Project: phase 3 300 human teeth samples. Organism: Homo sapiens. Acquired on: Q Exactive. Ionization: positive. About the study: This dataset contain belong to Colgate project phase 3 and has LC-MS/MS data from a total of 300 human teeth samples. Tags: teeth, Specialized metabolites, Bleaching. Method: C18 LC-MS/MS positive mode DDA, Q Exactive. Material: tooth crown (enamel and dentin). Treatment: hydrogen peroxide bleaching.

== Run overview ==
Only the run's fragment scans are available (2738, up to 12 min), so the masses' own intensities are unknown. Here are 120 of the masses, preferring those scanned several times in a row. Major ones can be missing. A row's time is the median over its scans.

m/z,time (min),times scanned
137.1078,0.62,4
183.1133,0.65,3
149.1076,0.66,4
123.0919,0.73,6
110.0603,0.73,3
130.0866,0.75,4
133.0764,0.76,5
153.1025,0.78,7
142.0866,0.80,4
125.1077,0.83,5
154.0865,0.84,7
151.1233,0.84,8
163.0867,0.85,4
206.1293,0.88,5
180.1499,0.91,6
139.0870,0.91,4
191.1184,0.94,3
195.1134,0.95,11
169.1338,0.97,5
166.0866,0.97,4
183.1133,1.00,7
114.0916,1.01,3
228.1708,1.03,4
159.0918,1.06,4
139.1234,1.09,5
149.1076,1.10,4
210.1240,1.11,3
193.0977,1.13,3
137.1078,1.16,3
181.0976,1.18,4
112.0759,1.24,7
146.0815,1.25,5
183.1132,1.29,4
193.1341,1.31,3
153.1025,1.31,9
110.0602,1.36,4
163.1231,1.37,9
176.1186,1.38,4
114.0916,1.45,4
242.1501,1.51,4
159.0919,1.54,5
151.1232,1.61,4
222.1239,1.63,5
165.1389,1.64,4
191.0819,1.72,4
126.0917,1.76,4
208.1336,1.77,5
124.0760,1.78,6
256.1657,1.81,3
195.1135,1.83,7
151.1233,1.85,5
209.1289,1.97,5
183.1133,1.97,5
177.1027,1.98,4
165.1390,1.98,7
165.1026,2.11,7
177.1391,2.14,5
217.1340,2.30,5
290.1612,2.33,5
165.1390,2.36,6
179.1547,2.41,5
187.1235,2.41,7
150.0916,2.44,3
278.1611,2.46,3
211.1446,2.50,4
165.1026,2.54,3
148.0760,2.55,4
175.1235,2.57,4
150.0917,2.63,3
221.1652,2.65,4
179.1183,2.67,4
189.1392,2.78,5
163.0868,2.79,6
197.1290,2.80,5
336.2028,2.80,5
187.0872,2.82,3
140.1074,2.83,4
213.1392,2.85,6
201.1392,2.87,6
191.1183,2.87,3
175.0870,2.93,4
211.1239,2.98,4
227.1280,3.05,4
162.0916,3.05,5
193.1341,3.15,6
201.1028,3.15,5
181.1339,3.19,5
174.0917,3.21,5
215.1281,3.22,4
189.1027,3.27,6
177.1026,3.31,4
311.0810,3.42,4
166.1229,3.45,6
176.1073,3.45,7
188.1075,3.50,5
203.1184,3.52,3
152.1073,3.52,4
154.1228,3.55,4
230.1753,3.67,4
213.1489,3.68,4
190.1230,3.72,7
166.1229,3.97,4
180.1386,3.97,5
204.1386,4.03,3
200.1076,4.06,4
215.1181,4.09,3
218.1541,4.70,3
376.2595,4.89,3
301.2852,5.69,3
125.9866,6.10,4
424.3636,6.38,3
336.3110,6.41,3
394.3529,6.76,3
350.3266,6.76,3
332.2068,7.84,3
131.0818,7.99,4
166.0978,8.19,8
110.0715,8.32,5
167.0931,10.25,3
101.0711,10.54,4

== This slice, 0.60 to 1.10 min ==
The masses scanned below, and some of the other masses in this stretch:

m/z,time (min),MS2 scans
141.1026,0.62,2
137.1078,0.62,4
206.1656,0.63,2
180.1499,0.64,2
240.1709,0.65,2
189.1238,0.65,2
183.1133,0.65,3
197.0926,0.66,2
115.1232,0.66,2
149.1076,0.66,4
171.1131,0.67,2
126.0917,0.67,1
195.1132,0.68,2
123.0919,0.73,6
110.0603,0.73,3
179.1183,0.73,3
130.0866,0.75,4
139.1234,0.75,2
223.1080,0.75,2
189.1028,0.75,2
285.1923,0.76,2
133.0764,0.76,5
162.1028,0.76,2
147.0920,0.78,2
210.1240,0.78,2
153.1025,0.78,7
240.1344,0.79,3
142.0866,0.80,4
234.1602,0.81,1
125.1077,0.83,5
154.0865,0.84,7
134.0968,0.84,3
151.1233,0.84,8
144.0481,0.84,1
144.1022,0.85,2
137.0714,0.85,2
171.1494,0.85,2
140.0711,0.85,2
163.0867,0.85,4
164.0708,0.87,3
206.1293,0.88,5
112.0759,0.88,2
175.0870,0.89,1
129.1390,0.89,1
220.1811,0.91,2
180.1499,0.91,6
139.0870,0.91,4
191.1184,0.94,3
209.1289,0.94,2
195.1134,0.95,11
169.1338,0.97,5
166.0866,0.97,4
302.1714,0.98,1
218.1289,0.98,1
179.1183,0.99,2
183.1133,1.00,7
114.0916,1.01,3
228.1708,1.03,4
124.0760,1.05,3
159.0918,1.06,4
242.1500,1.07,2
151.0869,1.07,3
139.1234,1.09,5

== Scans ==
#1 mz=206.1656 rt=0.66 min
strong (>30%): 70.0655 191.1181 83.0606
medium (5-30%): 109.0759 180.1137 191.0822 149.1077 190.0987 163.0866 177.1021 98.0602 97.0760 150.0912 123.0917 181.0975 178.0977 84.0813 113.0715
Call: Composition C12H20N3+; not identified further. This scan alone may not settle the call.
Fragment ions:
- 70.0655 = C4H8N+ loss of C8H12N2
- 83.0606 = C4H7N2+ loss of C8H13N
- 84.0813 = C5H10N+ loss of C7H10N2
- 97.0760 = C5H9N2+ loss of C7H11N
- 109.0759 = C6H9N2+ loss of C6H11N
- 123.0917 = C7H11N2+ loss of C5H9N
- 149.1077 = C9H13N2+ loss of C3H7N

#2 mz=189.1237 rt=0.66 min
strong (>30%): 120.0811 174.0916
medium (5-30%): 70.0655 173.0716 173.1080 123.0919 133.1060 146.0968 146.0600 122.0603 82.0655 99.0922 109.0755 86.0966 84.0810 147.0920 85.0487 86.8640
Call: Composition C8H17N2O3+; not identified further.

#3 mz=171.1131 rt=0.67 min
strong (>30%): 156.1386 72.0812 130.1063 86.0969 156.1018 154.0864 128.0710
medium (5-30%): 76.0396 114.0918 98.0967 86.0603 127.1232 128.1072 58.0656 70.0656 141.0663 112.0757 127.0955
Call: Likely formula C8H14N2O2 ([M+H]+, ion C8H15N2O2+).
Fragment ions:
- 58.0656 = C3H8N+ loss of C5H7NO2
- 70.0656 = C4H8N+ loss of C4H7NO2
- 72.0812 = C4H10N+ loss of C4H5NO2
- 76.0396 = C2H6NO2+ loss of C6H9N
- 86.0603 = C4H8NO+ loss of C4H7NO
- 86.0969 = C5H12N+ loss of C3H3NO2
- 98.0967 = C6H12N+ loss of C2H3NO2
- 112.0757 = C6H10NO+ loss of C2H5NO
- 114.0918 = C6H12NO+ loss of C2H3NO
- 127.1232 = C7H15N2+ loss of CO2
- 128.0710 = C6H10NO2+ loss of C2H5N
- 128.1072 = C7H14NO+ loss of HNCO
- 141.0663 = C6H9N2O2+ loss of C2H6
- 154.0864 = C8H12NO2+ loss of NH3

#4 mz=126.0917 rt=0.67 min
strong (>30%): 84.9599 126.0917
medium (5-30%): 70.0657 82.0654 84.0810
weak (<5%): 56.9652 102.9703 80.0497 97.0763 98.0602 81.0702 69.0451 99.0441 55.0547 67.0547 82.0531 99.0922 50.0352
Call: Composition C7H12NO+; not identified further. This scan alone may not settle the call.

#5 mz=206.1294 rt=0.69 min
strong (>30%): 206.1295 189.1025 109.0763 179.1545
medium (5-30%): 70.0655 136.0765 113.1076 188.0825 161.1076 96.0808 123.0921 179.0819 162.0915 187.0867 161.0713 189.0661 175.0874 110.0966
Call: Tentative composition C11H16N3O+.
Fragment ions:
- 70.0655 = C4H8N+ loss of C7H8N2O
- 96.0808 = C6H10N+ loss of C5H6N2O
- 109.0763 = C6H9N2+ loss of C5H7NO
- 110.0966 = C7H12N+ loss of C4H4N2O
- 113.1076 = C6H13N2+ loss of C5H3NO
- 123.0921 = C7H11N2+ loss of C4H5NO
- 136.0765 = C8H10NO+ loss of C3H6N2
- 161.0713 = C9H9N2O+ loss of C2H7N
- 161.1076 = C10H13N2+ loss of CH3NO
- 162.0915 = C10H12NO+ loss of CH4N2
- 175.0874 = C10H11N2O+ loss of CH5N
- 189.1025 = C11H13N2O+ loss of NH3
- 206.1295 = C11H16N3O+ (precursor)

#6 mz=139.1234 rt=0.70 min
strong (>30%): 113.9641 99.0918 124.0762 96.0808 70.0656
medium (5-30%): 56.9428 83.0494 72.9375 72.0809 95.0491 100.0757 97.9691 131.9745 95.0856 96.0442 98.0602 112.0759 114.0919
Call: Composition C8H15N2+; not identified further. This scan alone may not settle the call. Much of the strong signal is not assigned to this ion.

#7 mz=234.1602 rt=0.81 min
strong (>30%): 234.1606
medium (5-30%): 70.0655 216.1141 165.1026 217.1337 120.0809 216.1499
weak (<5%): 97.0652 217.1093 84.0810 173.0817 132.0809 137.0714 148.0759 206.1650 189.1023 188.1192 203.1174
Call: Likely formula C13H19N3O ([M+H]+, ion C13H20N3O+).
Fragment ions:
- 70.0655 = C4H8N+ loss of C9H12N2O
- 84.0810 = C5H10N+ loss of C8H10N2O
- 97.0652 = C6H9O+ loss of C7H11N3
- 120.0809 = C8H10N+ loss of C5H10N2O
- 132.0809 = C9H10N+ loss of C4H10N2O
- 137.0714 = C7H9N2O+ loss of C6H11N
- 148.0759 = C9H10NO+ loss of C4H10N2
- 165.1026 = C9H13N2O+ loss of C4H7N
- 188.1192 = C11H14N3+ loss of C2H6O
- 189.1023 = C11H13N2O+ loss of C2H7N
- 203.1174 = C12H15N2O+ loss of CH5N
- 206.1650 = C12H20N3+ loss of CO
- 216.1499 = C13H18N3+ loss of H2O
- 217.1337 = C13H17N2O+ loss of NH3
- 234.1606 = C13H20N3O+ (precursor)

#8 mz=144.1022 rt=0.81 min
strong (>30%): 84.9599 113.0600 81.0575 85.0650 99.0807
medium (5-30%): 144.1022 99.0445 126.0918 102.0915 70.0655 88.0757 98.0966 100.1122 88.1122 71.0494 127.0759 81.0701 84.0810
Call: Composition C7H14NO2+; not identified further.
Fragment ions:
- 70.0655 = C4H8N+ loss of C3H6O2
- 71.0494 = C4H7O+ loss of C3H7NO
- 81.0701 = C6H9+ loss of CH5NO2
- 84.0810 = C5H10N+ loss of C2H4O2
- 85.0650 = C5H9O+ loss of C2H5NO
- 88.0757 = C4H10NO+ loss of C3H4O
- 88.1122 = C5H14N+ loss of C2O2
- 98.0966 = C6H12N+ loss of CH2O2
- 99.0445 = C5H7O2+ loss of C2H7N
- 99.0807 = C6H11O+ loss of CH3NO
- 100.1122 = C6H14N+ loss of CO2
- 102.0915 = C5H12NO+ loss of C2H2O
- 113.0600 = C6H9O2+ loss of CH5N
- 126.0918 = C7H12NO+ loss of H2O
- 127.0759 = C7H11O2+ loss of NH3
- 144.1022 = C7H14NO2+ (precursor)

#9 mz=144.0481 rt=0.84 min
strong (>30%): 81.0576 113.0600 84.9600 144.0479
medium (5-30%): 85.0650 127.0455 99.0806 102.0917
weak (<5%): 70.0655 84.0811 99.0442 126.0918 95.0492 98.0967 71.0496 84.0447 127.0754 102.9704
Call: Small ions: 85.0650 C5H9O+. Formula: undetermined. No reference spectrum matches.

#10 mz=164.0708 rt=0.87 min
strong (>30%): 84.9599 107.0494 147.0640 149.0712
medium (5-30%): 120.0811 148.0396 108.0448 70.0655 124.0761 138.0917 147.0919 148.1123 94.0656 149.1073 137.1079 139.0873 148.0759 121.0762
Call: Composition C9H10NO2+; not identified further. This scan alone may not settle the call. Much of the strong signal is not assigned to this ion.

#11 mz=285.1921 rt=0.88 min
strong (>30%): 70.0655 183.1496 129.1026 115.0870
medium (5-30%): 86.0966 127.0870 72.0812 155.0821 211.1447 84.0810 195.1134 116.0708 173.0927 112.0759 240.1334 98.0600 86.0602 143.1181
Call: Tentatively Melanocyte-inhibiting factor, CC(C)CC(NC(=O)C1CCCN1)C(=O)NCC(N)=O or a related isomer (C13H24N4O3, [M+H]+).
Fragment ions:
- 70.0655 = C4H8N+
- 72.0812 = C4H10N+
- 84.0810 = C5H10N+
- 86.0602 = C4H8NO+ loss of C9H17N3O2
- 86.0966 = C5H12N+ loss of C8H13N3O3
- 98.0600 = C5H8NO+ loss of C8H17N3O2
- 112.0759 = C6H10NO+ loss of C7H15N3O2
- 115.0870 = C5H11N2O+ loss of C8H14N2O2
- 116.0708 = C5H10NO2+ loss of C8H15N3O
- 127.0870 = C6H11N2O+ loss of C7H14N2O2
- 129.1026 = C6H13N2O+ loss of C7H12N2O2
- 143.1181 = C7H15N2O+ loss of C6H10N2O2
- 155.0821 = C7H11N2O2+ loss of C6H14N2O
- 173.0927 = C7H13N2O3+ loss of C6H12N2
- 183.1496 = C10H19N2O+ loss of C3H6N2O2
- 195.1134 = C10H15N2O2+ loss of C3H10N2O
- 211.1447 = C11H19N2O2+ loss of C2H6N2O
Candidates for C13H24N4O3 [M+H]+, with the chance of each:
- Melanocyte-inhibiting factor, CC(C)CC(NC(=O)C1CCCN1)C(=O)NCC(N)=O (0.21)
- something else (0.79)

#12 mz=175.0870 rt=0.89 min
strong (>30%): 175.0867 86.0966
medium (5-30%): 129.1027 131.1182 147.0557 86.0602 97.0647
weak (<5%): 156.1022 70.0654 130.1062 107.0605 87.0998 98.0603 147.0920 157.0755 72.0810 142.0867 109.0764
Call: Tentative composition C10H11N2O+. This scan alone may not settle the call.

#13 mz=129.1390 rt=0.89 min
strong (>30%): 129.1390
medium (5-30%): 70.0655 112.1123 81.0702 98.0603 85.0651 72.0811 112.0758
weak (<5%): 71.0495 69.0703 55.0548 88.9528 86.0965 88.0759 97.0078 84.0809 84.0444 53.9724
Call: Likely formula C7H16N2 ([M+H]+, ion C7H17N2+).
Fragment ions:
- 55.0548 = C4H7+ loss of C3H10N2
- 69.0703 = C5H9+ loss of C2H8N2
- 70.0655 = C4H8N+ loss of C3H9N
- 72.0811 = C4H10N+ loss of C3H7N
- 84.0809 = C5H10N+ loss of C2H7N
- 86.0965 = C5H12N+ loss of C2H5N
- 112.1123 = C7H14N+ loss of NH3
- 129.1390 = C7H17N2+ (precursor)

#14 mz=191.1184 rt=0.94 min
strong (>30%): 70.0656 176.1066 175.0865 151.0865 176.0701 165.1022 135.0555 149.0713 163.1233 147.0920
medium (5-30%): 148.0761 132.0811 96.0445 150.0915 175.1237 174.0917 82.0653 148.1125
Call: Tentative composition C11H15N2O+.
Fragment ions:
- 70.0656 = C4H8N+ loss of C7H7NO
- 82.0653 = C5H8N+ loss of C6H7NO
- 96.0445 = C5H6NO+ loss of C6H9N
- 132.0811 = C9H10N+ loss of C2H5NO
- 135.0555 = C7H7N2O+ loss of C4H8
- 147.0920 = C9H11N2+ loss of C2H4O
- 148.0761 = C9H10NO+ loss of C2H5N
- 148.1125 = C10H14N+ loss of HNCO
- 149.0713 = C8H9N2O+ loss of C3H6
- 150.0915 = C9H12NO+ loss of C2H3N
- 151.0865 = C8H11N2O+ loss of C3H4
- 163.1233 = C10H15N2+ loss of CO
- 165.1022 = C9H13N2O+ loss of C2H2
- 174.0917 = C11H12NO+ loss of NH3
- 175.0865 = C10H11N2O+ loss of CH4

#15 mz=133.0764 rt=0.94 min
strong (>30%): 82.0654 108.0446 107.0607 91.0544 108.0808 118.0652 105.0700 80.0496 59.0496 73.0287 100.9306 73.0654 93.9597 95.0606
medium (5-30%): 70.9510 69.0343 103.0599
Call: Tentative composition C8H9N2+.

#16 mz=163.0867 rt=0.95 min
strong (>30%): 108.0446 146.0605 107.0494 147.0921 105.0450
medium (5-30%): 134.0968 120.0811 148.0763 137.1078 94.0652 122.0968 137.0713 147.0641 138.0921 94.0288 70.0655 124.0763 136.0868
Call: Composition C9H11N2O+; not identified further.
Fragment ions:
- 70.0655 = C4H8N+ loss of C5H3NO
- 94.0288 = C5H4NO+ loss of C4H7N
- 94.0652 = C6H8N+ loss of C3H3NO
- 105.0450 = C6H5N2+ loss of C3H6O
- 107.0494 = C7H7O+ loss of C2H4N2
- 108.0446 = C6H6NO+ loss of C3H5N
- 120.0811 = C8H10N+ loss of HNCO
- 124.0763 = C7H10NO+ loss of C2HN
- 137.0713 = C7H9N2O+ loss of C2H2
- 146.0605 = C9H8NO+ loss of NH3

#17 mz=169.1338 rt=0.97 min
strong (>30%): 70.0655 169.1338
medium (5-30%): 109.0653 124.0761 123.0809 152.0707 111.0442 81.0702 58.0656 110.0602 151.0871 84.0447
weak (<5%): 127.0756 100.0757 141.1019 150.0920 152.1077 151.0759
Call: Composition C9H17N2O+; not identified further.
Fragment ions:
- 58.0656 = C3H8N+ loss of C6H9NO
- 70.0655 = C4H8N+ loss of C5H9NO
- 81.0702 = C6H9+ loss of C3H8N2O
- 84.0447 = C4H6NO+ loss of C5H11N
- 100.0757 = C5H10NO+ loss of C4H7N
- 109.0653 = C7H9O+ loss of C2H8N2
- 110.0602 = C6H8NO+ loss of C3H9N
- 123.0809 = C8H11O+ loss of CH6N2
- 124.0761 = C7H10NO+ loss of C2H7N
- 141.1019 = C7H13N2O+ loss of C2H4
- 169.1338 = C9H17N2O+ (precursor)

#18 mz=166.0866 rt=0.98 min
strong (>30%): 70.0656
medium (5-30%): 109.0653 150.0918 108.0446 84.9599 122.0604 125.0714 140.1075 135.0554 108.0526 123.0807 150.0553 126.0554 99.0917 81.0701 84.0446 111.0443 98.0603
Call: Composition C9H12NO2+; not identified further.
Fragment ions:
- 70.0656 = C4H8N+ loss of C5H4O2
- 81.0701 = C6H9+ loss of C3H3NO2
- 84.0446 = C4H6NO+ loss of C5H6O
- 98.0603 = C5H8NO+ loss of C4H4O
- 108.0446 = C6H6NO+ loss of C3H6O
- 109.0653 = C7H9O+ loss of C2H3NO
- 111.0443 = C6H7O2+ loss of C3H5N
- 122.0604 = C7H8NO+ loss of C2H4O
- 123.0807 = C8H11O+ loss of HNCO
- 126.0554 = C6H8NO2+ loss of C3H4
- 150.0553 = C8H8NO2+ loss of CH4

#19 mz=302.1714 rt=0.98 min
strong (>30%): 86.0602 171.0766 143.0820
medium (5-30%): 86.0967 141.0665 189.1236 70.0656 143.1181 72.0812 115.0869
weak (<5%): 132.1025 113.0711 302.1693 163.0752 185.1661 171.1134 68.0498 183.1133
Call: Likely formula C13H23N3O5 ([M+H]+, ion C13H24N3O5+).
Fragment ions:
- 70.0656 = C4H8N+
- 72.0812 = C4H10N+
- 86.0602 = C4H8NO+
- 86.0967 = C5H12N+
- 113.0711 = C5H9N2O+ loss of C8H15NO4
- 115.0869 = C5H11N2O+ loss of C8H13NO4
- 132.1025 = C6H14NO2+ loss of C7H10N2O3
- 141.0665 = C6H9N2O2+ loss of C7H15NO3
- 143.0820 = C6H11N2O2+ loss of C7H13NO3
- 143.1181 = C7H15N2O+ loss of C6H9NO4
- 171.0766 = C7H11N2O3+ loss of C6H13NO2
- 189.1236 = C8H17N2O3+ loss of C5H7NO2
- 302.1693 = C13H24N3O5+ (precursor)
Candidates for C13H23N3O5 [M+H]+, with the chance of each:
- CC(C)CC(NC(=O)CNC(=O)C1CC(O)CN1)C(=O)O (in silico) (0.10)
- CCC(C)C(NC(=O)CNC(=O)C1CC(O)CN1)C(=O)O (in silico) (0.06)
- something else (0.84)

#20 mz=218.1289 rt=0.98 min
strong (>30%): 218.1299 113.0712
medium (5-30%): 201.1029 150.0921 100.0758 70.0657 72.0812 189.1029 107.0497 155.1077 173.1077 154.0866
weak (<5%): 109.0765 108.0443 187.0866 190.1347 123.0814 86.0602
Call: Likely formula C12H15N3O ([M+H]+, ion C12H16N3O+).
Fragment ions:
- 70.0657 = C4H8N+ loss of C8H8N2O
- 72.0812 = C4H10N+ loss of C8H6N2O
- 86.0602 = C4H8NO+ loss of C8H8N2
- 100.0758 = C5H10NO+ loss of C7H6N2
- 107.0497 = C7H7O+ loss of C5H9N3
- 108.0443 = C6H6NO+ loss of C6H10N2
- 109.0765 = C6H9N2+ loss of C6H7NO
- 113.0712 = C5H9N2O+ loss of C7H7N
- 123.0814 = C8H11O+ loss of C4H5N3
- 150.0921 = C9H12NO+ loss of C3H4N2
- 173.1077 = C11H13N2+ loss of CH3NO
- 187.0866 = C11H11N2O+ loss of CH5N
- 189.1029 = C11H13N2O+ loss of CH3N
- 190.1347 = C11H16N3+ loss of CO
- 201.1029 = C12H13N2O+ loss of NH3
- 218.1299 = C12H16N3O+ (precursor)

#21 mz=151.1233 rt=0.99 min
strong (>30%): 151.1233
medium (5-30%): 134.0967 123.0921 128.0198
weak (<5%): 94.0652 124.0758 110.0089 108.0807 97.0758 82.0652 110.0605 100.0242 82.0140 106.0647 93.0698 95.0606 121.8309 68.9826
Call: Composition C9H15N2+; not identified further.
Fragment ions:
- 82.0652 = C5H8N+ loss of C4H7N
- 93.0698 = C7H9+ loss of C2H6N2
- 94.0652 = C6H8N+ loss of C3H7N
- 95.0606 = C5H7N2+ loss of C4H8
- 97.0758 = C5H9N2+ loss of C4H6
- 106.0647 = C7H8N+ loss of C2H7N
- 108.0807 = C7H10N+ loss of C2H5N
- 123.0921 = C7H11N2+ loss of C2H4
- 134.0967 = C9H12N+ loss of NH3
- 151.1233 = C9H15N2+ (precursor)

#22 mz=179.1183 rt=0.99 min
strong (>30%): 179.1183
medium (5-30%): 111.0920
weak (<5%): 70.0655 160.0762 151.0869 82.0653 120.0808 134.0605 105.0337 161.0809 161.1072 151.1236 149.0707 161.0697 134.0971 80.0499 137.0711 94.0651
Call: Composition C10H15N2O+; not identified further.
Fragment ions:
- 70.0655 = C4H8N+ loss of C6H7NO
- 80.0499 = C5H6N+ loss of C5H9NO
- 82.0653 = C5H8N+ loss of C5H7NO
- 94.0651 = C6H8N+ loss of C4H7NO
- 105.0337 = C7H5O+ loss of C3H10N2
- 111.0920 = C6H11N2+ loss of C4H4O
- 120.0808 = C8H10N+ loss of C2H5NO
- 134.0605 = C8H8NO+ loss of C2H7N
- 134.0971 = C9H12N+ loss of CH3NO
- 137.0711 = C7H9N2O+ loss of C3H6
- 149.0707 = C8H9N2O+ loss of C2H6
- 151.0869 = C8H11N2O+ loss of C2H4
- 151.1236 = C9H15N2+ loss of CO
- 161.1072 = C10H13N2+ loss of H2O
- 179.1183 = C10H15N2O+ (precursor)

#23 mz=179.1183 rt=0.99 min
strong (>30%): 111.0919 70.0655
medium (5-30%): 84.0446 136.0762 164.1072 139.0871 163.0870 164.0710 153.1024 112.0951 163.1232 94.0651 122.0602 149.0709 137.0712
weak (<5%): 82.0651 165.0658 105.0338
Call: Composition C10H15N2O+; not identified further.
Fragment ions:
- 70.0655 = C4H8N+ loss of C6H7NO
- 82.0651 = C5H8N+ loss of C5H7NO
- 84.0446 = C4H6NO+ loss of C6H9N
- 94.0651 = C6H8N+ loss of C4H7NO
- 105.0338 = C7H5O+ loss of C3H10N2
- 111.0919 = C6H11N2+ loss of C4H4O
- 122.0602 = C7H8NO+ loss of C3H7N
- 136.0762 = C8H10NO+ loss of C2H5N
- 137.0712 = C7H9N2O+ loss of C3H6
- 139.0871 = C7H11N2O+ loss of C3H4
- 149.0709 = C8H9N2O+ loss of C2H6
- 153.1024 = C8H13N2O+ loss of C2H2
- 163.0870 = C9H11N2O+ loss of CH4

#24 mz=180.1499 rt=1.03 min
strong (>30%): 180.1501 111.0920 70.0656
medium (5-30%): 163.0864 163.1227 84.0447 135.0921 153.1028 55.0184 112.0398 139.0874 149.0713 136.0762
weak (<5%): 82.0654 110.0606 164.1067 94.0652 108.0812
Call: Composition C10H18N3+; not identified further.
Fragment ions:
- 70.0656 = C4H8N+ loss of C6H10N2
- 82.0654 = C5H8N+ loss of C5H10N2
- 94.0652 = C6H8N+ loss of C4H10N2
- 108.0812 = C7H10N+ loss of C3H8N2
- 111.0920 = C6H11N2+ loss of C4H7N
- 135.0921 = C8H11N2+ loss of C2H7N
- 163.1227 = C10H15N2+ loss of NH3
- 180.1501 = C10H18N3+ (precursor)

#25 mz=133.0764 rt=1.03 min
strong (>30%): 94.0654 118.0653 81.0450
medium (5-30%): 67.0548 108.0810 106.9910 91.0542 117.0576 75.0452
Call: Tentative composition C8H9N2+.
Fragment ions:
- 67.0548 = C5H7+ loss of C3H2N2
- 81.0450 = C4H5N2+ loss of C4H4
- 91.0542 = C7H7+ loss of CH2N2
- 94.0654 = C6H8N+ loss of C2HN
- 117.0576 = C8H7N+•

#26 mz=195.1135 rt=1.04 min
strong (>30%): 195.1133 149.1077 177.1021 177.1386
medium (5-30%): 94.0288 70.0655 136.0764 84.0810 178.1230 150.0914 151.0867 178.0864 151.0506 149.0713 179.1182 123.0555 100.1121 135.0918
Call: Composition C10H15N2O2+; not identified further.
Fragment ions:
- 70.0655 = C4H8N+ loss of C6H7NO2
- 84.0810 = C5H10N+ loss of C5H5NO2
- 94.0288 = C5H4NO+ loss of C5H11NO
- 123.0555 = C6H7N2O+ loss of C4H8O
- 135.0918 = C8H11N2+ loss of C2H4O2
- 136.0764 = C8H10NO+ loss of C2H5NO
- 149.0713 = C8H9N2O+ loss of C2H6O
- 149.1077 = C9H13N2+ loss of CH2O2
- 150.0914 = C9H12NO+ loss of CH3NO
- 151.0506 = C7H7N2O2+ loss of C3H8
- 151.0867 = C8H11N2O+ loss of C2H4O
- 177.1021 = C10H13N2O+ loss of H2O
- 178.0864 = C10H12NO2+ loss of NH3
- 195.1133 = C10H15N2O2+ (precursor)

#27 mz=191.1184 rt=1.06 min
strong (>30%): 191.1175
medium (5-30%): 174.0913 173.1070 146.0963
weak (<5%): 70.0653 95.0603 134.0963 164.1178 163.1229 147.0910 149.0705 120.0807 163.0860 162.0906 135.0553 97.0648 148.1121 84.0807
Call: Composition C11H15N2O+; not identified further.
Fragment ions:
- 70.0653 = C4H8N+ loss of C7H7NO
- 84.0807 = C5H10N+ loss of C6H5NO
- 95.0603 = C5H7N2+ loss of C6H8O
- 97.0648 = C6H9O+ loss of C5H6N2
- 120.0807 = C8H10N+ loss of C3H5NO
- 134.0963 = C9H12N+ loss of C2H3NO
- 135.0553 = C7H7N2O+ loss of C4H8
- 146.0963 = C10H12N+ loss of CH3NO
- 147.0910 = C9H11N2+ loss of C2H4O
- 148.1121 = C10H14N+ loss of HNCO
- 149.0705 = C8H9N2O+ loss of C3H6
- 163.0860 = C9H11N2O+ loss of C2H4
- 163.1229 = C10H15N2+ loss of CO
- 173.1070 = C11H13N2+ loss of H2O
- 174.0913 = C11H12NO+ loss of NH3
- 191.1175 = C11H15N2O+ (precursor)

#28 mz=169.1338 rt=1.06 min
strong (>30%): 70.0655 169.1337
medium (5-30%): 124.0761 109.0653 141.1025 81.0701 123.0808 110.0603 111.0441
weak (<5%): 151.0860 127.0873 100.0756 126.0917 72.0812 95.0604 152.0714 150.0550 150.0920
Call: Composition C9H17N2O+; not identified further.
Fragment ions:
- 70.0655 = C4H8N+ loss of C5H9NO
- 81.0701 = C6H9+ loss of C3H8N2O
- 109.0653 = C7H9O+ loss of C2H8N2
- 110.0603 = C6H8NO+ loss of C3H9N
- 123.0808 = C8H11O+ loss of CH6N2
- 124.0761 = C7H10NO+ loss of C2H7N
- 127.0873 = C6H11N2O+ loss of C3H6
- 141.1025 = C7H13N2O+ loss of C2H4
- 169.1337 = C9H17N2O+ (precursor)

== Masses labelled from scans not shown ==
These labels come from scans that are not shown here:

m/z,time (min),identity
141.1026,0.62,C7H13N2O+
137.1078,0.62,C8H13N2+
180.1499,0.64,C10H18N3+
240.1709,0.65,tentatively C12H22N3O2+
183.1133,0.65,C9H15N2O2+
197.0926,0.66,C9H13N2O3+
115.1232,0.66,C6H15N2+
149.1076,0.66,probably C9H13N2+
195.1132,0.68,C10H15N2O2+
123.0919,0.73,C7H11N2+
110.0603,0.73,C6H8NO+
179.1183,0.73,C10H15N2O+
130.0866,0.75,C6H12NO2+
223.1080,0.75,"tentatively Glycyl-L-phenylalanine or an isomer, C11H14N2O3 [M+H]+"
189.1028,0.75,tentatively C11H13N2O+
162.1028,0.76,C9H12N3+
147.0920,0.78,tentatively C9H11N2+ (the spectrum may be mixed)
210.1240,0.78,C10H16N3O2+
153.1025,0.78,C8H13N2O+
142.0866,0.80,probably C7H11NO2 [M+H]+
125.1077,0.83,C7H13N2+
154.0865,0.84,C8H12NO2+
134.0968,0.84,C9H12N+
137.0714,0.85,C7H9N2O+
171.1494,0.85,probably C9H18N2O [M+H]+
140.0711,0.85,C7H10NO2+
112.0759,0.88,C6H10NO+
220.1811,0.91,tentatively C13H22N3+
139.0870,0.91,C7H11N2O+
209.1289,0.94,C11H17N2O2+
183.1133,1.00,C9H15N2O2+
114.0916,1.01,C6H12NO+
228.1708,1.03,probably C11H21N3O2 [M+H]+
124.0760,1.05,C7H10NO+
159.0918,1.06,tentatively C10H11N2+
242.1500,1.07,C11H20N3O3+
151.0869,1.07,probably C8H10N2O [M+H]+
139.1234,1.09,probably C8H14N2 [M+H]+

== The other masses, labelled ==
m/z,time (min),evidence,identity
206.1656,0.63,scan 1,probably C12H20N3+
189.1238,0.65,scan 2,probably C8H17N2O3+
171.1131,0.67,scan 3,probably C8H14N2O2 [M+H]+
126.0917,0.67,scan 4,probably C7H12NO+
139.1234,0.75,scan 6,probably C8H15N2+ (the spectrum may be mixed)
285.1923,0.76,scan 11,"tentatively Melanocyte-inhibiting factor or an isomer, C13H24N4O3 [M+H]+"
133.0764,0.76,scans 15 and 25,tentatively C8H9N2+
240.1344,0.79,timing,probably [M+NH4]+ of the molecule that gives 223.1080 (tentatively Glycyl-L-phenylalanine or an isomer)
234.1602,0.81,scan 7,probably C13H19N3O [M+H]+
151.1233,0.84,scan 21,C9H15N2+
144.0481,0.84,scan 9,no label
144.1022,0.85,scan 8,C7H14NO2+
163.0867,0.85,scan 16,C9H11N2O+
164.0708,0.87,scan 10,probably C9H10NO2+ (the spectrum may be mixed)
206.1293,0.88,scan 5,tentatively C11H16N3O+
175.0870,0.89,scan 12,tentatively C10H11N2O+
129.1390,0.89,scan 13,probably C7H16N2 [M+H]+
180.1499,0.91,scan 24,C10H18N3+
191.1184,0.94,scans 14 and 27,tentatively C11H15N2O+
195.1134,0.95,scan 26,C10H15N2O2+
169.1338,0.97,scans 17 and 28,C9H17N2O+
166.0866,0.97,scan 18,C9H12NO2+
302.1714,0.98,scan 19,probably C13H23N3O5 [M+H]+
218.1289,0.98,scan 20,probably C12H15N3O [M+H]+
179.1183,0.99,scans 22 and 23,C10H15N2O+

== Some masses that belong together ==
- At 0.75 min, 2 masses probably come from one molecule, tentatively Glycyl-L-phenylalanine or an isomer (C11H14N2O3): 223.1080 [M+H]+ and 240.1344 [M+NH4]+.